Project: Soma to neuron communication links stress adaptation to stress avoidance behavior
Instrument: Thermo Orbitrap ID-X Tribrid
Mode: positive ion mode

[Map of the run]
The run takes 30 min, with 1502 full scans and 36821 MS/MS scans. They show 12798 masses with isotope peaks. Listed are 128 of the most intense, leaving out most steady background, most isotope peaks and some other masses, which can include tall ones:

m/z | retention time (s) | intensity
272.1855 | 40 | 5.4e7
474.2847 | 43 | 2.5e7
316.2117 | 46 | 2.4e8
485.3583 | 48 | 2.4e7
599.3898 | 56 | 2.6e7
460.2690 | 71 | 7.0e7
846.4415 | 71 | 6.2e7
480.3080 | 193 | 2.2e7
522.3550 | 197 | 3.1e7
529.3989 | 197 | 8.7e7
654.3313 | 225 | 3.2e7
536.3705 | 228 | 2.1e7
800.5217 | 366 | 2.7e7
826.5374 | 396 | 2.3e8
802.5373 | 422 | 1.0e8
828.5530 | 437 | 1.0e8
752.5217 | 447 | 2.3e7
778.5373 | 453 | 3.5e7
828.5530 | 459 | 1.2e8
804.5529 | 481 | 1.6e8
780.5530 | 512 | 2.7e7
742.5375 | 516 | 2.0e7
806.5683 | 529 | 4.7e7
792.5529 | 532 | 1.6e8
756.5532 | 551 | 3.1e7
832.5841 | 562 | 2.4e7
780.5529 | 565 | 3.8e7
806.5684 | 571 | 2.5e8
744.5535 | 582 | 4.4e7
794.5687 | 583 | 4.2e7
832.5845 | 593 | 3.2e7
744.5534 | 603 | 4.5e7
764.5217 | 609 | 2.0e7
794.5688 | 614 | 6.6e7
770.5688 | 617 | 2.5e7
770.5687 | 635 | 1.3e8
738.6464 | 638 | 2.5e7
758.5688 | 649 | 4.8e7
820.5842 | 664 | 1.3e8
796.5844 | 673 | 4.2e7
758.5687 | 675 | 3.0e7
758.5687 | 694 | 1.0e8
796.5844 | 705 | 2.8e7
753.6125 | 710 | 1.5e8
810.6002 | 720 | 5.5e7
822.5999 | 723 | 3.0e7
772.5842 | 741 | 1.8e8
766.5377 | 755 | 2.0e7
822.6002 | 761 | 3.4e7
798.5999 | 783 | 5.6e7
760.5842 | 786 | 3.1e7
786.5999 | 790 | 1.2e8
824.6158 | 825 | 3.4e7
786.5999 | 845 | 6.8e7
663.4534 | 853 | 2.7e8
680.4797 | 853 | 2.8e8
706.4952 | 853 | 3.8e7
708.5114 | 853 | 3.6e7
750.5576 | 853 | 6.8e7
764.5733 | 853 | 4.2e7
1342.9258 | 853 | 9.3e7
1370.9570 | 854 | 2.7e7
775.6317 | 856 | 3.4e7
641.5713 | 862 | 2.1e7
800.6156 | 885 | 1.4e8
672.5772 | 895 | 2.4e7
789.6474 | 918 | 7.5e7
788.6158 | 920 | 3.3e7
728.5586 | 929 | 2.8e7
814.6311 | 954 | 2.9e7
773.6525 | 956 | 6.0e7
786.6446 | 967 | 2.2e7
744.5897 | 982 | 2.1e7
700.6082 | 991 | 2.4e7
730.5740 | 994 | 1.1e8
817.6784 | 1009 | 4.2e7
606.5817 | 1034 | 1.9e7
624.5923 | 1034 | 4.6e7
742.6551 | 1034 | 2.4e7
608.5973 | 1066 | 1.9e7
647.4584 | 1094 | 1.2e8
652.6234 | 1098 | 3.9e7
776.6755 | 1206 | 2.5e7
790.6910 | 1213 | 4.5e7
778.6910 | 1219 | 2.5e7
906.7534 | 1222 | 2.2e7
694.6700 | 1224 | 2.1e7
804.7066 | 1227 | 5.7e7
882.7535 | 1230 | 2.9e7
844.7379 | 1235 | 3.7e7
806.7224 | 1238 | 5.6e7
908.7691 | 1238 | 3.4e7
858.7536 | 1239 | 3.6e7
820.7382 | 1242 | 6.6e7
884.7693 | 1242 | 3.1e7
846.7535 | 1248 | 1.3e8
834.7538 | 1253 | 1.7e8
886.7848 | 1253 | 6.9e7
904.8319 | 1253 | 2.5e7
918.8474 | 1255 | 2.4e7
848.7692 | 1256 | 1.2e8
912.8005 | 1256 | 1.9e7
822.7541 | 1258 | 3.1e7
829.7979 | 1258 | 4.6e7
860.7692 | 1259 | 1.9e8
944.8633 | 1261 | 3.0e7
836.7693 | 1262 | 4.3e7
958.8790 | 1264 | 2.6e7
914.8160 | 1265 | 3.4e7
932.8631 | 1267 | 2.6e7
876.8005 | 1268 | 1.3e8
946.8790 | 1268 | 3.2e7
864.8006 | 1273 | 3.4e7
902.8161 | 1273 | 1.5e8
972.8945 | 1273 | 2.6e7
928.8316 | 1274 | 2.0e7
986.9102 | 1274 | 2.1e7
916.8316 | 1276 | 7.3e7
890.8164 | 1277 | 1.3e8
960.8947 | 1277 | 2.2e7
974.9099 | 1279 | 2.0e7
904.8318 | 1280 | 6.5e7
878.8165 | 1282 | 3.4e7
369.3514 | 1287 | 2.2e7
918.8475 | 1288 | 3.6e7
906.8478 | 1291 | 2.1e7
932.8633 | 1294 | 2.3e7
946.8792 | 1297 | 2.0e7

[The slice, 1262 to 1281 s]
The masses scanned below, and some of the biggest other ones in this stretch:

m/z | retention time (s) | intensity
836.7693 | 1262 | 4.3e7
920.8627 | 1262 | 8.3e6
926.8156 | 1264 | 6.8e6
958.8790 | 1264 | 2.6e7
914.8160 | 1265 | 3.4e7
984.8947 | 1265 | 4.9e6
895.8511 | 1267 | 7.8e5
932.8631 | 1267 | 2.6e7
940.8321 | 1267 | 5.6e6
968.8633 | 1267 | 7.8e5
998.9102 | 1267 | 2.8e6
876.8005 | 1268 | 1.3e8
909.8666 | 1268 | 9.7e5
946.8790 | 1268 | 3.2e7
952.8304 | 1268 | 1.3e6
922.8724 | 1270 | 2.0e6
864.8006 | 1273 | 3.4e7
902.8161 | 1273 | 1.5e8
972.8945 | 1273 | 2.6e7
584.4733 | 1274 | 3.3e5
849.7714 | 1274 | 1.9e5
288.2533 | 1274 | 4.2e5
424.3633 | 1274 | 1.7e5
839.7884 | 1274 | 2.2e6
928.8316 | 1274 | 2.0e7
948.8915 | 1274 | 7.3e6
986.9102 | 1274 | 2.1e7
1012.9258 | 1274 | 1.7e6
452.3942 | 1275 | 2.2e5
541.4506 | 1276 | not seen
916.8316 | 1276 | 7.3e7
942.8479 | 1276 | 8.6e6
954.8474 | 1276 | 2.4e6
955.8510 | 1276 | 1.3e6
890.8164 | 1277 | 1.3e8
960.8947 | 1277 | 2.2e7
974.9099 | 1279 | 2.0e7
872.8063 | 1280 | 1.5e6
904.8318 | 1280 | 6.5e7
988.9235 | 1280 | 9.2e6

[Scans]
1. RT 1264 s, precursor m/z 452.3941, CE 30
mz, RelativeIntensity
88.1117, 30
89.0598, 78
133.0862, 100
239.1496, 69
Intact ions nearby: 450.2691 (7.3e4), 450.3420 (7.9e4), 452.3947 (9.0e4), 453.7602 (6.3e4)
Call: Tentative composition C24H54NO6+. (p = 0.80)

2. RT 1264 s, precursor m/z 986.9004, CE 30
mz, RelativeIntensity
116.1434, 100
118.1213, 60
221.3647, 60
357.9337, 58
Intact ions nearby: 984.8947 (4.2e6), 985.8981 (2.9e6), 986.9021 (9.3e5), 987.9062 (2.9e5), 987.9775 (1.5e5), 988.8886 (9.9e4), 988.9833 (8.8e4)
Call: Tentative composition C63H118NO6+. What was isolated is the M+2 isotope of that ion.

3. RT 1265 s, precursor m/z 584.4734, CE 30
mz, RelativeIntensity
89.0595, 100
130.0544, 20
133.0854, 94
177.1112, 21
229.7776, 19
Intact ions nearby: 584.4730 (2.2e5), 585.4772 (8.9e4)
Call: Ion C30H66NO9+, likely [M+NH4]+ of C30H62O9; structure open. (p = 0.72).
Structure candidates for C30H62O9 [M+NH4]+, most likely first: 0.32 CCCCCCCCCCCCCCOCCOCCOCCOCCOCCOCCOCCOCCO; 0.06 CCCCCCCCOCCOCCOCCOCCOCCOCCOCCOCCOCCCCCC; 0.04 CCCCCCCOCCOCCOCCOCCOCCOCCOCCOCCOCCCCCCC; 0.58 something else
Annotated peaks: 177.1112 = C8H17O4+; 133.0854 = C6H13O3+; 89.0595 = C4H9O2+

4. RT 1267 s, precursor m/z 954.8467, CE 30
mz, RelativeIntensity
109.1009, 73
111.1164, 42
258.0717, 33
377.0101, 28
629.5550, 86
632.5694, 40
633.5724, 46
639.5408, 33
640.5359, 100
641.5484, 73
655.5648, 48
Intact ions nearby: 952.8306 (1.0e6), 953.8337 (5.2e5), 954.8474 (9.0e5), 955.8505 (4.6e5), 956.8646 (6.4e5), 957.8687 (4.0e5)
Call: The ion is C61H112NO6+.

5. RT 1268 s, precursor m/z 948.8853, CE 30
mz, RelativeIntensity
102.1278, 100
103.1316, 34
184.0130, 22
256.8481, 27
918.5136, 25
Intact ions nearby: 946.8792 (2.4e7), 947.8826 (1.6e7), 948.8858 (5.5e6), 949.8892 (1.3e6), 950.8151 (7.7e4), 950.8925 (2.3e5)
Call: Tentative composition C60H116NO6+. What was isolated is the M+2 isotope of that ion.

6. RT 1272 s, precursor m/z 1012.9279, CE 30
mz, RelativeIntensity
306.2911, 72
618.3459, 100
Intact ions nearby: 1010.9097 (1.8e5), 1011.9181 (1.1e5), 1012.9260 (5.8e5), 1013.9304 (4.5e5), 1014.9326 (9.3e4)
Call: Tentative composition C65H122NO6+. This scan alone may not settle the call. Some main peaks are unassigned, so the spectrum may be mixed.

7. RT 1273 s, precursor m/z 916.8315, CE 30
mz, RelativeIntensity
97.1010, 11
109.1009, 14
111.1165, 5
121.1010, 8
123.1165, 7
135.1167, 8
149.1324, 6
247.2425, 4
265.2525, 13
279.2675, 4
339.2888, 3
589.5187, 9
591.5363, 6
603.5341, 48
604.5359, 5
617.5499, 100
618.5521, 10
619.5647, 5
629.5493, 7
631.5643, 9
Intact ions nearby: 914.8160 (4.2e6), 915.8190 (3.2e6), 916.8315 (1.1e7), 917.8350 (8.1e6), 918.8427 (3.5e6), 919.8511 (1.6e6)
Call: triacylglycerol; TG 55:3; C58H106O6; [M+NH4]+.
Annotated peaks: 631.5643 = C41H75O4+; 629.5493 = C41H73O4+; 619.5647 = C40H75O4+; 617.5499 = C40H73O4+; 603.5341 = C39H71O4+; 589.5187 = C38H69O4+; 265.2525 = C18H33O+; 149.1324 = C11H17+; 135.1167 = C10H15+; 123.1165 = C9H15+; 121.1010 = C9H13+; 111.1165 = C8H15+; 109.1009 = C8H13+; 97.1010 = C7H13+

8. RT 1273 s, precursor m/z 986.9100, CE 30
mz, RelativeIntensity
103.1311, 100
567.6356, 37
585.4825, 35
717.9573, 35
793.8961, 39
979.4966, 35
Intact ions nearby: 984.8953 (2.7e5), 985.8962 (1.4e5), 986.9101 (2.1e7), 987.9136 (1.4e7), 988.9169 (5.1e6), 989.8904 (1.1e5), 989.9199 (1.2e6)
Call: Tentative composition C63H120NO6+. Some main peaks are unassigned, so the spectrum may be mixed.

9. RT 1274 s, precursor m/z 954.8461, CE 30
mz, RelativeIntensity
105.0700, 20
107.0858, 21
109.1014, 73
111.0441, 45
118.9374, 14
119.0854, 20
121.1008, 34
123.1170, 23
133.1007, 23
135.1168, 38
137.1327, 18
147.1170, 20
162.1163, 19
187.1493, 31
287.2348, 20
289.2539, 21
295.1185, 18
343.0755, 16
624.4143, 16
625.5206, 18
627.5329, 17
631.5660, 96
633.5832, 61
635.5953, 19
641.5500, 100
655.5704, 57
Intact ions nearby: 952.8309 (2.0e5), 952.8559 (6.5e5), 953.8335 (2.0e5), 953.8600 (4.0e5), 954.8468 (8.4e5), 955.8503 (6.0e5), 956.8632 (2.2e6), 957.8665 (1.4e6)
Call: The ion is C61H112NO6+. (p = 0.99).
Annotated peaks: 641.5500 = C42H73O4+; 635.5953 = C41H79O4+; 633.5832 = C44H75NO+•; 631.5660 = C41H75O4+; 627.5329 = C41H71O4+; 147.1170 = C11H15+; 137.1327 = C10H17+; 135.1168 = C10H15+; 133.1007 = C10H13+; 123.1170 = C9H15+; 121.1008 = C9H13+; 119.0854 = C9H11+; 111.0441 = C6H7O2+; 109.1014 = C8H13+; 107.0858 = C8H11+; 105.0700 = C8H9+

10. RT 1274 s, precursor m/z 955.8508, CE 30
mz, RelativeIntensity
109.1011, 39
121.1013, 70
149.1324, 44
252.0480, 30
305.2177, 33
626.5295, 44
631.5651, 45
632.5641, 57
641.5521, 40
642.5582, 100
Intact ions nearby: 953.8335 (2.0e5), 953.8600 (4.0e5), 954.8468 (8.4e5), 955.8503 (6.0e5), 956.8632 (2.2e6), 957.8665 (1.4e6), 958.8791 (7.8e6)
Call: Tentative composition C61H112NO6+.

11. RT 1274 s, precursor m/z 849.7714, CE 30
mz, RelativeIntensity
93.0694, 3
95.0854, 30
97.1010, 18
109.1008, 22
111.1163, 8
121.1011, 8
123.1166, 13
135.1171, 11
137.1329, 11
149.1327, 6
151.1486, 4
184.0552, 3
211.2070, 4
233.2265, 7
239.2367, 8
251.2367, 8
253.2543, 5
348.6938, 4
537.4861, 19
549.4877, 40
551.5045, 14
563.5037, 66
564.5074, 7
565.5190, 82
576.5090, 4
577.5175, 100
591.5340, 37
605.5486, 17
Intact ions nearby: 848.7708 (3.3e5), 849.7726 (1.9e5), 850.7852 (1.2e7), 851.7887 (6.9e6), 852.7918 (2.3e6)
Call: Tentative composition C53H102NO6+.

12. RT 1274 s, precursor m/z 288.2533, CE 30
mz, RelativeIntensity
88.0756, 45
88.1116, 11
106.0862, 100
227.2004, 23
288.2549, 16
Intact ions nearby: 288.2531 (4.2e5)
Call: [M+H]+ of C16H33NO3: Lauryl diethanolamide, CCCCCCCCCCCC(=O)N(CCO)CCO, or an isomer much like it. (p = 0.99).
Structure candidates for C16H33NO3 [M+H]+, most likely first: 0.16 Lauryl diethanolamide, CCCCCCCCCCCC(=O)N(CCO)CCO; 0.84 something else
Annotated peaks: 288.2549 = C16H34NO3+ (precursor); 227.2004 = C14H27O2+ (C2H7NO lost); 106.0862 = C4H12NO2+; 88.1116 = C5H14N+; 88.0756 = C4H10NO+

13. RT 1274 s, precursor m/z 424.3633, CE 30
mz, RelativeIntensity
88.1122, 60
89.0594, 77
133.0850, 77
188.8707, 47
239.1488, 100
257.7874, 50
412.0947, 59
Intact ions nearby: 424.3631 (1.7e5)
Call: Tentative composition C22H50NO6+. (p = 0.75). Class: Organooxygen compounds.
Annotated peaks: 239.1488 = C10H23O6+

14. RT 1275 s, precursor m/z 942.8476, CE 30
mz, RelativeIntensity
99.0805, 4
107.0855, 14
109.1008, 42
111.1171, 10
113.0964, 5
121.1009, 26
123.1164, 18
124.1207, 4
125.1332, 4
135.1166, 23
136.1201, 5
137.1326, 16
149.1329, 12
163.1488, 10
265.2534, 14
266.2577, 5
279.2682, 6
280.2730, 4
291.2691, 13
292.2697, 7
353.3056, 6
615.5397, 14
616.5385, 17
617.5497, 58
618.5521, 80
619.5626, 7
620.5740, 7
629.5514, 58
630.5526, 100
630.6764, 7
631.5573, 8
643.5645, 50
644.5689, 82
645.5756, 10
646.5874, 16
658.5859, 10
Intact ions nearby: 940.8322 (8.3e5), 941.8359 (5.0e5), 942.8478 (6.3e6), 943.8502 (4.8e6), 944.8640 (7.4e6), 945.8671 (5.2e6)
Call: Level 3: TG 57:4 | C60H108O6 | [M+NH4]+.
Annotated peaks: 646.5874 = C42H78O4+•; 643.5645 = C42H75O4+; 617.5497 = C40H73O4+; 279.2682 = C19H35O+; 163.1488 = C12H19+; 149.1329 = C11H17+; 137.1326 = C10H17+; 135.1166 = C10H15+; 123.1164 = C9H15+; 121.1009 = C9H13+; 113.0964 = C7H13O+; 111.1171 = C8H15+; 109.1008 = C8H13+; 107.0855 = C8H11+

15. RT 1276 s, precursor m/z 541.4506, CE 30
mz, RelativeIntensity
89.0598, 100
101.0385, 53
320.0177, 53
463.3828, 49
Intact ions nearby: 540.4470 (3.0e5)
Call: Ion C28H62NO8+, likely [M+NH4]+ of C28H58O8; structure open. What was isolated is the M+1 isotope of that ion. (p = 0.77)

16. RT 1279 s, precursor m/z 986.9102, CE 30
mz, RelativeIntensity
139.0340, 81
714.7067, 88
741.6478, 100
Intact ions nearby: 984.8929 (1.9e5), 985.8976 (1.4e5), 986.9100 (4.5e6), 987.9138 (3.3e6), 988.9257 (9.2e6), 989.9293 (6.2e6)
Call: Tentative composition C63H120NO6+. This scan alone may not settle the call. Some main peaks are unassigned, so the spectrum may be mixed.

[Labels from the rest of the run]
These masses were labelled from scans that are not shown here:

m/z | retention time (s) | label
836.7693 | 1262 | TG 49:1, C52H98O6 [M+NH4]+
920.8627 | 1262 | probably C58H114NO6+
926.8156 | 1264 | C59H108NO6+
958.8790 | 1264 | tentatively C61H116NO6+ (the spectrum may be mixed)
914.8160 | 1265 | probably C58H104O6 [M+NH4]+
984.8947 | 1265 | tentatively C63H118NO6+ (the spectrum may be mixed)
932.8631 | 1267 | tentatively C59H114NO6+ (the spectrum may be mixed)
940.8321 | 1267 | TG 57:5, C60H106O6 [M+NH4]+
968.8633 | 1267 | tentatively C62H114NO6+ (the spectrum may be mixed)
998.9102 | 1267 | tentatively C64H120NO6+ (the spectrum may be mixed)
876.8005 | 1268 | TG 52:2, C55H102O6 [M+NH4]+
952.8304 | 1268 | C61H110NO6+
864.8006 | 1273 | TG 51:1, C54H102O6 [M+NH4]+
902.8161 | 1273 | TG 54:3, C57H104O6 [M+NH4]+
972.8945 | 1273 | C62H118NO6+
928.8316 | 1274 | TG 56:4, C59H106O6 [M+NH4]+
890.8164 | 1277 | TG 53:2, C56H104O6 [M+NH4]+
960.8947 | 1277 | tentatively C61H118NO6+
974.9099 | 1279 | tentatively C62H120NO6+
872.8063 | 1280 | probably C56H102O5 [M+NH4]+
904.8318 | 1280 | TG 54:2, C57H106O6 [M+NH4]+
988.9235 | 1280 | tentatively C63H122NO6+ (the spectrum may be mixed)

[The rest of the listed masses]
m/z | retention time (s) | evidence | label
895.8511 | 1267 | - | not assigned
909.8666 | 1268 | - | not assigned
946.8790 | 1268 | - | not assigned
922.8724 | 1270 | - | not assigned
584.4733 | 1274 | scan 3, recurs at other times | probably C30H62O9 [M+NH4]+ (perhaps background, or a peak's tail)
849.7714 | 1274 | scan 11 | perhaps an isotope peak of C53H102NO6+
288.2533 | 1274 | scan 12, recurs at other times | Lauryl diethanolamide or an isomer, C16H33NO3 [M+H]+, usually a lab contaminant (perhaps background, or a peak's tail)
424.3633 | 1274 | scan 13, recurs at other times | tentatively C22H50NO6+ (perhaps background, or a peak's tail)
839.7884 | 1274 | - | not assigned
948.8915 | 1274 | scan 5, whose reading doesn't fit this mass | not assigned
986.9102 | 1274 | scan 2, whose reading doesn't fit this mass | not assigned
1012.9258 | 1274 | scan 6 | tentatively C65H122NO6+ (the spectrum may be mixed)
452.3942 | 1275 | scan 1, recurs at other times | tentatively C24H54NO6+ (perhaps background, or a peak's tail)
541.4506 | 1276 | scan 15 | perhaps an isotope peak of C28H62NO8+ (not in the survey scan, so doubtful)
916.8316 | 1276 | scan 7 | TG 55:3, C58H106O6 [M+NH4]+
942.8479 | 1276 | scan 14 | TG 57:4, C60H108O6 [M+NH4]+
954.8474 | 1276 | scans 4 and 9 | probably C61H112NO6+
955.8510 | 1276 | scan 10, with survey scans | probably an isotope peak of 954.8474